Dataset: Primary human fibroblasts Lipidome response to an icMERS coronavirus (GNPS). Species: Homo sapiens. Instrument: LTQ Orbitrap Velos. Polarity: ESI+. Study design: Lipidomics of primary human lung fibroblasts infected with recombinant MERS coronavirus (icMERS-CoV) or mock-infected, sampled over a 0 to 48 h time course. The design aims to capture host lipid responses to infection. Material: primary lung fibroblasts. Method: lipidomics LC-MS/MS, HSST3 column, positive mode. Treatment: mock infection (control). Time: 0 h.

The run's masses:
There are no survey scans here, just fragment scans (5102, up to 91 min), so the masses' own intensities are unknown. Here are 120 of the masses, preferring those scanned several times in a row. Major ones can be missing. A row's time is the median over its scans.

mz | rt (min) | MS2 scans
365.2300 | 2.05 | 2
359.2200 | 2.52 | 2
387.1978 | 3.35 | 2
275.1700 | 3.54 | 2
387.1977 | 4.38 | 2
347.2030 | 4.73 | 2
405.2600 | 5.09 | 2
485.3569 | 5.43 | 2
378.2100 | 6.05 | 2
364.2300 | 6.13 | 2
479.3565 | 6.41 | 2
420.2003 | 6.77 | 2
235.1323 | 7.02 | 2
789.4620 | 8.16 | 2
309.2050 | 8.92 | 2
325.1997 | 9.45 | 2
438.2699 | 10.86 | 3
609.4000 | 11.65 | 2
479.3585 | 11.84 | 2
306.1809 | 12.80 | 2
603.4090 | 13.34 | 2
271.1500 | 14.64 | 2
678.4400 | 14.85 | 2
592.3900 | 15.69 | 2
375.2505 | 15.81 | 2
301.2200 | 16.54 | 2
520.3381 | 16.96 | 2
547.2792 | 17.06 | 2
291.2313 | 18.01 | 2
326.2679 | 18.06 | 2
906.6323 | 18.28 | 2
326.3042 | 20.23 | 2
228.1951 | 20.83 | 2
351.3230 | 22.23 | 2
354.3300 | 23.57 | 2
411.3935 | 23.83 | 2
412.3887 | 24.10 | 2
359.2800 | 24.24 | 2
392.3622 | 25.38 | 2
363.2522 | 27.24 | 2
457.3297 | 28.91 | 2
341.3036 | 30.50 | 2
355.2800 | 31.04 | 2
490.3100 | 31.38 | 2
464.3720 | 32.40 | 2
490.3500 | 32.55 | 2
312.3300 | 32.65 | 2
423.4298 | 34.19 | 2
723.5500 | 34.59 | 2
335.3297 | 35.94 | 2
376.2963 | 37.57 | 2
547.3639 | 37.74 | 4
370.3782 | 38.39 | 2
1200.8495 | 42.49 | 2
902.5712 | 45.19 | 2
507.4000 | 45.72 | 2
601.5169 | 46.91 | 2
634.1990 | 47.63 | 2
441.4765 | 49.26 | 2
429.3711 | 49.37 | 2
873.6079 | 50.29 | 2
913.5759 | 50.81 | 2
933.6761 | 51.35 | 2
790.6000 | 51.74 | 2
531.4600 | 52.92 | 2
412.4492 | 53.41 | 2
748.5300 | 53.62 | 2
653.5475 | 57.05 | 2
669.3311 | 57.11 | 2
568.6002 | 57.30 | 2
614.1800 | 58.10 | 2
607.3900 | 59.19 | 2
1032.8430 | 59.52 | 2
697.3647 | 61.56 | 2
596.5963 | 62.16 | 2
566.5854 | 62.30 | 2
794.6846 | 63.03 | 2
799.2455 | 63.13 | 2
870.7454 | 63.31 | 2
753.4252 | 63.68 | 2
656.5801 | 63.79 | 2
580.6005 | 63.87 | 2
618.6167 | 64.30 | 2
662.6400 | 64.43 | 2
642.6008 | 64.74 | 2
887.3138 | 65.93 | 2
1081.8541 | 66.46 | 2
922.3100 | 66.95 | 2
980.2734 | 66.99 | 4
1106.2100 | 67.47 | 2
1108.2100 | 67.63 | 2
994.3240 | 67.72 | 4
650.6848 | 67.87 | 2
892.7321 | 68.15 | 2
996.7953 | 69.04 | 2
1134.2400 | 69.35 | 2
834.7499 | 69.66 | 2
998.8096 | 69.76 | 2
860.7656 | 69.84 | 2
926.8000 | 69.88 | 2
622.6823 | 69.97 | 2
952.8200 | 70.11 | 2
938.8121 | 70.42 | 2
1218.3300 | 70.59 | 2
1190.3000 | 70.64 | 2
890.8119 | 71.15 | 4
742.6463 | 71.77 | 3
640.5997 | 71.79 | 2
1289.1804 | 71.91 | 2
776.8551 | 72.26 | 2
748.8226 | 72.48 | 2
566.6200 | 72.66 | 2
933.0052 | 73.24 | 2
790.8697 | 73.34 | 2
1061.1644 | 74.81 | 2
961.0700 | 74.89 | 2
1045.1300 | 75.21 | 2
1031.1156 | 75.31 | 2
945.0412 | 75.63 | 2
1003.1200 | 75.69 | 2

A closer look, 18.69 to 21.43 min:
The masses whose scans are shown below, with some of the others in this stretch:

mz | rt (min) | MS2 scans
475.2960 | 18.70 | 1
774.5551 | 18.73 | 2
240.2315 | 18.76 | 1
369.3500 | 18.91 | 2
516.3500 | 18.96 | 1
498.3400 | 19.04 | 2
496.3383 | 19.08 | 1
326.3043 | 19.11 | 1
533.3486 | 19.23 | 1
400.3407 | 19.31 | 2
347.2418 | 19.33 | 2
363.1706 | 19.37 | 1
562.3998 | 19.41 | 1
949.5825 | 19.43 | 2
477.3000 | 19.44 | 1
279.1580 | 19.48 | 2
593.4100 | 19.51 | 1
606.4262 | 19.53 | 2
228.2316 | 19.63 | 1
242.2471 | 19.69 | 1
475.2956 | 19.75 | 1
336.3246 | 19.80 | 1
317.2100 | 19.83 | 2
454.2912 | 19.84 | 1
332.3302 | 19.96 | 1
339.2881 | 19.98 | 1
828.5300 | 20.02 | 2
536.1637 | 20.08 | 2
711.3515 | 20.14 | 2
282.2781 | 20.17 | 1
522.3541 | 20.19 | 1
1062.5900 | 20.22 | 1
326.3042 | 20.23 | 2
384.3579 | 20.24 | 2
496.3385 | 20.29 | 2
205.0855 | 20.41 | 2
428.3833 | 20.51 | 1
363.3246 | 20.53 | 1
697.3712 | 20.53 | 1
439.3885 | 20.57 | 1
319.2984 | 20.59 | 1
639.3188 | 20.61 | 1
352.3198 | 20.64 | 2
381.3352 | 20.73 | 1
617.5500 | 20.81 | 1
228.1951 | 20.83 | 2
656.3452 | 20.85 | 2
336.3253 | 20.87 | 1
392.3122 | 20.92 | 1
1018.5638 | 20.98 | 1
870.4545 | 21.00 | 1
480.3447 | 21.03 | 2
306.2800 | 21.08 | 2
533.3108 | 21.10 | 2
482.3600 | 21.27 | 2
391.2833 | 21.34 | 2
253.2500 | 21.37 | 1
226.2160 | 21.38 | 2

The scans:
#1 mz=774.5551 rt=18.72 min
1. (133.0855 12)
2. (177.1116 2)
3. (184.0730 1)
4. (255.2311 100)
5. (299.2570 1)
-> Ion C38H80NO14+, likely [M+NH4]+ of C38H76O14; structure open. Estimated probability 0.96.
Peaks:
- 133.0855: C6H13O3+
- 255.2311: C16H31O2+
Chance of each structure for C38H76O14 [M+NH4]+:
- CCCCCCCCCCCCCC(=O)OCCOCCOCCOCCOCCOCCOCCOCCOCCOCCOCCOCCO, p=54%
- something else, p=46%

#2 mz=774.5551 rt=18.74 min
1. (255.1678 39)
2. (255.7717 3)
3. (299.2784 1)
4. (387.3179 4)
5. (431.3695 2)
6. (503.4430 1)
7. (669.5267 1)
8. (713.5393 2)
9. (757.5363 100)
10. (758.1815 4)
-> Ion formula C38H80NO14+; adduct and structure open. A better scan would help confirm this.

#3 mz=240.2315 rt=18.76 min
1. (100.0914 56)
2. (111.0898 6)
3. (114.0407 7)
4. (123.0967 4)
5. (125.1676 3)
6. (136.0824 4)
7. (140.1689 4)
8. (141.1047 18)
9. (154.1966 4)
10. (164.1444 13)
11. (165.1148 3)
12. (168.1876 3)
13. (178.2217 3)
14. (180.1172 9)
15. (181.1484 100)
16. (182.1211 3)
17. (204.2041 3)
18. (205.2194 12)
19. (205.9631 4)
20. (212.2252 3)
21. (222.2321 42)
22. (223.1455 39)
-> Ion formula C15H30NO+; adduct and structure open. A better scan would help confirm this. Some main peaks are unassigned, so the spectrum may be mixed.

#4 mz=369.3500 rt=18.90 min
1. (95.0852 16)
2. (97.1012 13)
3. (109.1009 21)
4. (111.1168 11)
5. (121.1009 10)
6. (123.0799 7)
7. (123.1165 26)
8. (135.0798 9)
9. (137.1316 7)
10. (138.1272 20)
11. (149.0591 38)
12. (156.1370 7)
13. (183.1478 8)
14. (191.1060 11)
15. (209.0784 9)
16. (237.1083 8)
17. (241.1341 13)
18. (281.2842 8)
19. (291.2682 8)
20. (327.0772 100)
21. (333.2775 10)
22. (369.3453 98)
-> Low-mass fragments fit 138.1272 C9H16N+, 137.1316 C10H17+, 123.1165 C9H15+, 121.1009 C9H13+, 111.1168 C8H15+, 109.1009 C8H13+, 97.1012 C7H13+, 95.0852 C7H11+.

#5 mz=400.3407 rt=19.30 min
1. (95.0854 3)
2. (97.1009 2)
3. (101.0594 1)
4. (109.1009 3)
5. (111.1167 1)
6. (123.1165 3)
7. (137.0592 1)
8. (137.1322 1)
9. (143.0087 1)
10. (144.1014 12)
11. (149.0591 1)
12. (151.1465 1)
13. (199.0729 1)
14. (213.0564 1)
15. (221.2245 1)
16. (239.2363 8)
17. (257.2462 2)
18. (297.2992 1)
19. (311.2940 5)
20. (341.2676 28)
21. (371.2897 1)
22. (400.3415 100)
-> Tentative: CAR 16:0 (C23H46NO4, [M]+).
Peaks:
- 144.1014: C7H14NO2+
- 221.2245: C16H29+
- 239.2363: C16H31O+
- 257.2462: C16H33O2+
- 341.2676: C20H37O4+ loss of C3H9N
- 400.3415: C23H46NO4+ (precursor)

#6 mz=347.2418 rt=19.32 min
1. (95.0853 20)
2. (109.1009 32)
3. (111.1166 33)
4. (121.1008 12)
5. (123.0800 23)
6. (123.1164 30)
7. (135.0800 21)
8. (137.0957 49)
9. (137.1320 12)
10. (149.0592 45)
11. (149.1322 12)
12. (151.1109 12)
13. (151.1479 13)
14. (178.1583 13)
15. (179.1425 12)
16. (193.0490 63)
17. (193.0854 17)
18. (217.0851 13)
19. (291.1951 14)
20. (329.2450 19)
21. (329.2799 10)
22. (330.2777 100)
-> Low-mass fragments fit 151.1479 C11H19+, 149.1322 C11H17+, 137.1320 C10H17+, 123.1164 C9H15+, 121.1008 C9H13+, 111.1166 C8H15+, 109.1009 C8H13+, 95.0853 C7H11+.

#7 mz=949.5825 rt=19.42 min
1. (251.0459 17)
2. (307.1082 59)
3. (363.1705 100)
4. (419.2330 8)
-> Best ion formula, uncertain: C56H87O8P2+. Estimated probability 0.68.
Peaks:
- 251.0459: C12H12O4P+
- 307.1082: C16H20O4P+

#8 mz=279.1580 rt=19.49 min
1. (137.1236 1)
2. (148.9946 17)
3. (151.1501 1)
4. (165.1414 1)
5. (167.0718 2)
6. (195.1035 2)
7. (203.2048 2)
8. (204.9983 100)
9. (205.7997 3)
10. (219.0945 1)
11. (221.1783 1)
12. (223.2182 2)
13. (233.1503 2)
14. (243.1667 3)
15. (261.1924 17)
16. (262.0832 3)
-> Ion formula C16H23O4+; adduct and structure open. A better scan would help confirm this. Some main peaks are unassigned, so the spectrum may be mixed.

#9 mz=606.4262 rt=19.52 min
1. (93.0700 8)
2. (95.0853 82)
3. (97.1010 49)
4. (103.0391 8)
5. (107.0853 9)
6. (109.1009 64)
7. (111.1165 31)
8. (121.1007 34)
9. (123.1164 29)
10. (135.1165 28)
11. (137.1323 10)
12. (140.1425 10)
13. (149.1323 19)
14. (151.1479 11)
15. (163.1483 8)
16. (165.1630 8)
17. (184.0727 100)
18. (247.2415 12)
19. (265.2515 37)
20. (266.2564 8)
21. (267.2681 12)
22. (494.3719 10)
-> Low-mass fragments fit 165.1630 C12H21+, 163.1483 C12H19+, 151.1479 C11H19+, 149.1323 C11H17+, 140.1425 C9H18N+, 137.1323 C10H17+, 135.1165 C10H15+, 123.1164 C9H15+, 121.1007 C9H13+, 111.1165 C8H15+, 109.1009 C8H13+, 107.0853 C8H11+, 103.0391 C4H7O3+, 97.1010 C7H13+, 95.0853 C7H11+, 93.0700 C7H9+. Ranked ion formulas (unconfirmed): C35H61NO5P+ 0.16.

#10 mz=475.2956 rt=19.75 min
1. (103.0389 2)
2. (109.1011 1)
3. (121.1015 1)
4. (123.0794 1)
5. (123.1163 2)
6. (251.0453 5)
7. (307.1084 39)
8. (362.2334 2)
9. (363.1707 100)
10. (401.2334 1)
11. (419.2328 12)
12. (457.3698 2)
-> Ion C28H44O4P+, likely [M+H]+ of C28H43O4P; structure open. Estimated probability 0.98. Class: Organic phosphoric acids and derivatives.
Peaks:
- 251.0453: C12H12O4P+
- 307.1084: C16H20O4P+
- 363.1707: C20H28O4P+
- 419.2328: C24H36O4P+ loss of C4H8
Chance of each structure for C28H43O4P [M+H]+:
- bis(2,4-ditert-butylphenyl) hydrogen phosphate, CC(C)(C)c1ccc(OP(=O)(O)Oc2ccc(C(C)(C)C)cc2C(C)(C)C)c(C(C)(C)C)c1, p=56%
- something else, p=44%

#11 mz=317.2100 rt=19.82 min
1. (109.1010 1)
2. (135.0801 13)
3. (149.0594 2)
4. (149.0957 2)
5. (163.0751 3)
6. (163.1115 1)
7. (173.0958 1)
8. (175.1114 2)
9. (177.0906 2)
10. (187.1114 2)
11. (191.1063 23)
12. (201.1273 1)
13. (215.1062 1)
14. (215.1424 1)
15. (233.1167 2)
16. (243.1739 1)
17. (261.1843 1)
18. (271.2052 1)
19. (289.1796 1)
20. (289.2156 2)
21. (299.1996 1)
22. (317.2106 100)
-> Ion formula C20H29O3+; adduct and structure open. Estimated probability 0.99.
Peaks:
- 109.1010: C8H13+
- 135.0801: C9H11O+
- 149.0594: C9H9O2+
- 149.0957: C10H13O+
- 163.0751: C10H11O2+
- 173.0958: C12H13O+
- 175.1114: C12H15O+
- 177.0906: C11H13O2+
- 187.1114: C13H15O+
- 191.1063: C12H15O2+
- 215.1062: C14H15O2+
- 215.1424: C15H19O+
- 233.1167: C14H17O3+ loss of C6H12
- 261.1843: C17H25O2+ loss of C3H4O
- 271.2052: C19H27O+ loss of CH2O2
- 289.1796: C18H25O3+ loss of C2H4
- 289.2156: C19H29O2+ loss of CO
- 299.1996: C20H27O2+ loss of H2O
- 317.2106: C20H29O3+ (precursor)

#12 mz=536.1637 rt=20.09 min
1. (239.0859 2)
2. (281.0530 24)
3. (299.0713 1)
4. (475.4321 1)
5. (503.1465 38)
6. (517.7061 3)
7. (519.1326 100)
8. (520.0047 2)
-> Reads as siloxane background ion. A better scan would help confirm this. Estimated probability 0.93.

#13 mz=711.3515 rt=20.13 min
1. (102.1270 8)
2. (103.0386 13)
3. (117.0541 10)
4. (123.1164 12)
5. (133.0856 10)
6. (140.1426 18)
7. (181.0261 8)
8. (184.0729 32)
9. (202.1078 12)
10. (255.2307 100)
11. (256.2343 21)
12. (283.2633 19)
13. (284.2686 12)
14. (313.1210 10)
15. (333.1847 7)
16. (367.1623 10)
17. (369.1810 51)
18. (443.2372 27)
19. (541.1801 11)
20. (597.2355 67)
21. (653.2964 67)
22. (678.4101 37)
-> Low-mass fragments fit 140.1426 C9H18N+, 123.1164 C9H15+, 117.0541 C5H9O3+, 103.0386 C4H7O3+, 102.1270 C6H16N+.

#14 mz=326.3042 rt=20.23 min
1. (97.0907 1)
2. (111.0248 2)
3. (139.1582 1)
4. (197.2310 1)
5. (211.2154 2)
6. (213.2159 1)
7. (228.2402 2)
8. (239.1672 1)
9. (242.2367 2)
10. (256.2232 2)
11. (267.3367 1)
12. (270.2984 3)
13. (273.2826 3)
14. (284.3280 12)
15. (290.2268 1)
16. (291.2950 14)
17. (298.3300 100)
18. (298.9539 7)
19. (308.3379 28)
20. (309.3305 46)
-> Best ion formula, uncertain: C20H40NO2+. Some main peaks are unassigned, so the spectrum may be mixed.

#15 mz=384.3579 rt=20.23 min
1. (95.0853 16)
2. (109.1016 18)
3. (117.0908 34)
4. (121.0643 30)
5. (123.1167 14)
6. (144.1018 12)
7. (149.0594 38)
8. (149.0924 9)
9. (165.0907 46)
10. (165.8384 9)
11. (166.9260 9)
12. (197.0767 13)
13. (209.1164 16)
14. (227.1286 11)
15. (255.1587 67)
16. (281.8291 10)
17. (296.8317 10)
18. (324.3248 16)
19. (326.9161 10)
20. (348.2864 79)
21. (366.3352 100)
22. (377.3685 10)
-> Low-mass fragments fit 144.1018 C7H14NO2+, 123.1167 C9H15+, 109.1016 C8H13+, 95.0853 C7H11+.

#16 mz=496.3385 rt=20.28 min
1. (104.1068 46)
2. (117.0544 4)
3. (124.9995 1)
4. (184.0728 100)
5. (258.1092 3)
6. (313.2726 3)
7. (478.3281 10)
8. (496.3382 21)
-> lysophosphatidylcholine; LPC 16:0; C24H50NO7P; [M+H]+.
Peaks:
- 104.1068: C5H14NO+
- 117.0544: C5H9O3+
- 184.0728: C5H15NO4P+
- 478.3281: C24H49NO6P+ loss of H2O
- 496.3382: C24H51NO7P+ (precursor)

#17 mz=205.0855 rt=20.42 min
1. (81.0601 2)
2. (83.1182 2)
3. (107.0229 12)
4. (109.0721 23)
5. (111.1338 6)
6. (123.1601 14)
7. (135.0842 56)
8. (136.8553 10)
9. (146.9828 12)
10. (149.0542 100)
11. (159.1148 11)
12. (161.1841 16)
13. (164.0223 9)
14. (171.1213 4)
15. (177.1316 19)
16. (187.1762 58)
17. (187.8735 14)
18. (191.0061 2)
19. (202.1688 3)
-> Ion formula C12H13O3+; adduct and structure open. A better scan would help confirm this. Some main peaks are unassigned, so the spectrum may be mixed.

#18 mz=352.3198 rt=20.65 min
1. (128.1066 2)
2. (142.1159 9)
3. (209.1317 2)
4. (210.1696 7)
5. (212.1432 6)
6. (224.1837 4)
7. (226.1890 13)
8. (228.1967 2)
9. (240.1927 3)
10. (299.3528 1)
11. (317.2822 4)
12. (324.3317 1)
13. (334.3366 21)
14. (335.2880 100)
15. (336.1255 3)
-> Best ion formula, uncertain: C22H42NO2+.

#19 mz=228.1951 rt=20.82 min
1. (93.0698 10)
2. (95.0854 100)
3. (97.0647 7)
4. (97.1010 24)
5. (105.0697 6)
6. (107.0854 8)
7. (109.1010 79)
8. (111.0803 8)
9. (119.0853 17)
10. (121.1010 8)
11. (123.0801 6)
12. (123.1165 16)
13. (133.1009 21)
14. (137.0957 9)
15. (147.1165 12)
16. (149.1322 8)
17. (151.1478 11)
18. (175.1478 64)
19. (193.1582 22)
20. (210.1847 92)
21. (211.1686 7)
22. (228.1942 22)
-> Ion formula C13H26NO2+; adduct and structure open. Estimated probability 1.00. Class: Fatty Acyls.
Peaks:
- 93.0698: C7H9+
- 95.0854: C7H11+
- 97.0647: C6H9O+
- 97.1010: C7H13+
- 105.0697: C8H9+
- 107.0854: C8H11+
- 109.1010: C8H13+
- 111.0803: C7H11O+
- 119.0853: C9H11+
- 121.1010: C9H13+
- 123.0801: C8H11O+
- 123.1165: C9H15+
- 133.1009: C10H13+
- 147.1165: C11H15+
- 149.1322: C11H17+
- 151.1478: C11H19+ loss of C2H7NO2
- 175.1478: C13H19+ loss of 2 H2O + NH3
- 193.1582: C13H21O+ loss of H2O + NH3
- 210.1847: C13H24NO+ loss of H2O
- 211.1686: C13H23O2+ loss of NH3
- 228.1942: C13H26NO2+ (precursor)

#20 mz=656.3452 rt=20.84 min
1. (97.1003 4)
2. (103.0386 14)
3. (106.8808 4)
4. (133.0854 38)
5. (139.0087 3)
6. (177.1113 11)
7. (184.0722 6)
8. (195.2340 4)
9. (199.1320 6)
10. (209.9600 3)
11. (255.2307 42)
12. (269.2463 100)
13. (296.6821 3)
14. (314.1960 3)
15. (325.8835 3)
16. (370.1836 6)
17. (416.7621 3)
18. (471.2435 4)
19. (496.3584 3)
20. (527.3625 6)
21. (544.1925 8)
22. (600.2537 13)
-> Low-mass fragments fit 103.0386 C4H7O3+. Ranked ion formulas (unconfirmed): C29H54NO15+ 0.09.

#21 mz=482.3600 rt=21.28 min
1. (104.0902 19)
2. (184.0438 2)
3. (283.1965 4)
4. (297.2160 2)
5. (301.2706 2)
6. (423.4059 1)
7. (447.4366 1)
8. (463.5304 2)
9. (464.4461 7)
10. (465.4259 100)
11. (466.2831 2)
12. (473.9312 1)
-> Ion formula C24H53NO6P+; adduct and structure open. A better scan would help confirm this. Some main peaks are unassigned, so the spectrum may be mixed.

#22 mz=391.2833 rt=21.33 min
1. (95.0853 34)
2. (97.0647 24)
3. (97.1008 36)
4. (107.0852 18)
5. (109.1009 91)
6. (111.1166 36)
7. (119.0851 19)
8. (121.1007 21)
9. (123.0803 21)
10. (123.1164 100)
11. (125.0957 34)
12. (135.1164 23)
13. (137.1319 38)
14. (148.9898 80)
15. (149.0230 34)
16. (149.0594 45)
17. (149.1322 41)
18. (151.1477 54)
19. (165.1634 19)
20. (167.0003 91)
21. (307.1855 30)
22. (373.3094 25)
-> Ion C24H39O4+, likely [M+H]+ of C24H38O4; structure open. Estimated probability 0.78.
Peaks:
- 95.0853: C7H11+
- 97.0647: C6H9O+
- 97.1008: C7H13+
- 107.0852: C8H11+
- 109.1009: C8H13+
- 111.1166: C8H15+
- 119.0851: C9H11+
- 121.1007: C9H13+
- 123.0803: C8H11O+
- 123.1164: C9H15+
- 125.0957: C8H13O+
- 135.1164: C10H15+
- 137.1319: C10H17+
- 149.0230: C8H5O3+
- 149.0594: C9H9O2+
- 149.1322: C11H17+
- 151.1477: C11H19+
- 165.1634: C12H21+

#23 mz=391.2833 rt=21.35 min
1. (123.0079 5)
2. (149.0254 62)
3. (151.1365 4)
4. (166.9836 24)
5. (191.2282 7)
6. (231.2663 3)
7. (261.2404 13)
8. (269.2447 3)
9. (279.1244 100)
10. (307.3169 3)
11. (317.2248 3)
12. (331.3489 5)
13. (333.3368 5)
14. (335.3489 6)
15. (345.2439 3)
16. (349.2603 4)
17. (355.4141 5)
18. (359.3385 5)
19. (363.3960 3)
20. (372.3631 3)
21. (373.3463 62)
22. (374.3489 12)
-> Best ion formula, uncertain: C24H39O4+. A better scan would help confirm this. Some main peaks are unassigned, so the spectrum may be mixed.

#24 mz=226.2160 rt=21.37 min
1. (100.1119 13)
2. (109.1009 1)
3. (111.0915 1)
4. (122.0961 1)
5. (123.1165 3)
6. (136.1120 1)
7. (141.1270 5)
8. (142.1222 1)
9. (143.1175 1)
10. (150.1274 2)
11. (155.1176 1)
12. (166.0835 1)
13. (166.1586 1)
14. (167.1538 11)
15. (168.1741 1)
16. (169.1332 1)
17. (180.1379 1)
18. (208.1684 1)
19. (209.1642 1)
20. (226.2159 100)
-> Best ion formula, uncertain: C14H28NO+. A better scan would help confirm this. Estimated probability 0.65.
Peaks:
- 100.1119: C6H14N+
- 109.1009: C8H13+
- 122.0961: C8H12N+
- 123.1165: C9H15+
- 141.1270: C9H17O+ loss of C5H11N
- 166.1586: C11H20N+ loss of C3H8O
- 168.1741: C11H22N+ loss of C3H6O
- 226.2159: C14H28NO+ (precursor)

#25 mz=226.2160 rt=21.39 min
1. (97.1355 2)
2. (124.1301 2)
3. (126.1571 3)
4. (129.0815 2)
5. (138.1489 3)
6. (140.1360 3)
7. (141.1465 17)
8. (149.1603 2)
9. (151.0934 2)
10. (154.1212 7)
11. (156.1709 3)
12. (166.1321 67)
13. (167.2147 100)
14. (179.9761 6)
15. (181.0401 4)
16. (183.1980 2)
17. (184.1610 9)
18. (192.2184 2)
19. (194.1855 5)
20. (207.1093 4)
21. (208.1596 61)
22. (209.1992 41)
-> Best ion formula, uncertain: C14H28NO+. A better scan would help confirm this. Some main peaks are unassigned, so the spectrum may be mixed.

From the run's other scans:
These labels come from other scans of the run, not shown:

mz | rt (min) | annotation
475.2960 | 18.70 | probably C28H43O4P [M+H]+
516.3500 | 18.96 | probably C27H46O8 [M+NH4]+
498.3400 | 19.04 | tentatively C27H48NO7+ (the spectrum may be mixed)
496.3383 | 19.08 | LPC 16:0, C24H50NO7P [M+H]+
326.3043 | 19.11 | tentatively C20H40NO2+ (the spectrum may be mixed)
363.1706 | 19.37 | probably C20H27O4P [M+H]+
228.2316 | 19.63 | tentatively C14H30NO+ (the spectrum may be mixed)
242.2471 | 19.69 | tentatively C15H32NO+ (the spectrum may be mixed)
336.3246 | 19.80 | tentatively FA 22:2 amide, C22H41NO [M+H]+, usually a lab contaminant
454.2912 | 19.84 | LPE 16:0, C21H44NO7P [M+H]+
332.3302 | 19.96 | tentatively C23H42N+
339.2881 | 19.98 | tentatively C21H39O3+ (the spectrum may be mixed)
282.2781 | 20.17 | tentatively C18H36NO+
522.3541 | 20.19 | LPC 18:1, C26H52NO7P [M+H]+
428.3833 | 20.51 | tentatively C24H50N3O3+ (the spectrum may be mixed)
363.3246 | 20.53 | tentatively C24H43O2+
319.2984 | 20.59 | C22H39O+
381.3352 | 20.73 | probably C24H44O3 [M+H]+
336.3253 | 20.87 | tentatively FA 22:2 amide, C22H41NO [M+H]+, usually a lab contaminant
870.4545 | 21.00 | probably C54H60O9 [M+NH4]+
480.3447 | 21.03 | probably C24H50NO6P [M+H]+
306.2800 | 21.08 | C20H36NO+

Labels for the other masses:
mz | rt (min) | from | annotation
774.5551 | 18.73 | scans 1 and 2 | probably C38H76O14 [M+NH4]+
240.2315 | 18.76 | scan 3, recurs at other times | probably C15H30NO+ (the spectrum may be mixed) (perhaps background, or a peak's tail)
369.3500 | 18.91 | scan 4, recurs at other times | no label (perhaps background, or a peak's tail)
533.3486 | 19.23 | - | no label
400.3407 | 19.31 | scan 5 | tentatively CAR 16:0 or an isomer, C23H46NO4 [M]+
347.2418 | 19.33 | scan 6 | no label
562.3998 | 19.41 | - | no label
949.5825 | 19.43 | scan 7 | tentatively C56H87O8P2+
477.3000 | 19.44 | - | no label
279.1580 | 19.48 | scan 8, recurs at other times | probably C16H23O4+ (the spectrum may be mixed) (perhaps background, or a peak's tail)
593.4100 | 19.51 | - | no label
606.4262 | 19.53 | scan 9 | no label
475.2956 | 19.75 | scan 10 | probably C28H43O4P [M+H]+
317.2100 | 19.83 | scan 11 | C20H29O3+
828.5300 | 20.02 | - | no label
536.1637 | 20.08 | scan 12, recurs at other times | probably a siloxane background ion (perhaps background, or a peak's tail)
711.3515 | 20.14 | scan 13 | no label
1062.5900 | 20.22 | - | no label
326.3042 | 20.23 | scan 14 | tentatively C20H40NO2+ (the spectrum may be mixed)
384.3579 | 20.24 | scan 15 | no label
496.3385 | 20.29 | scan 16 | LPC 16:0, C24H50NO7P [M+H]+
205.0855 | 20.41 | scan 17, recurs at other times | probably C12H13O3+ (the spectrum may be mixed) (perhaps background, or a peak's tail)
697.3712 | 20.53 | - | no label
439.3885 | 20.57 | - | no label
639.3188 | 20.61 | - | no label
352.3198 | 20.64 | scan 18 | tentatively C22H42NO2+
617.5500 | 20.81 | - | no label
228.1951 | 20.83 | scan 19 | C13H26NO2+
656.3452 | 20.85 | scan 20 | no label
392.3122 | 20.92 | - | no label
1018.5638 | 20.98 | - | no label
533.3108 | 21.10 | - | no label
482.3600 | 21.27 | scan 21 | probably C24H53NO6P+ (the spectrum may be mixed)
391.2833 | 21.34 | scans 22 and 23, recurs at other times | probably C24H38O4 [M+H]+ (perhaps background, or a peak's tail)
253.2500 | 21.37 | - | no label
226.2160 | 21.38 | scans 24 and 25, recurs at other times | tentatively C14H28NO+ (perhaps background, or a peak's tail)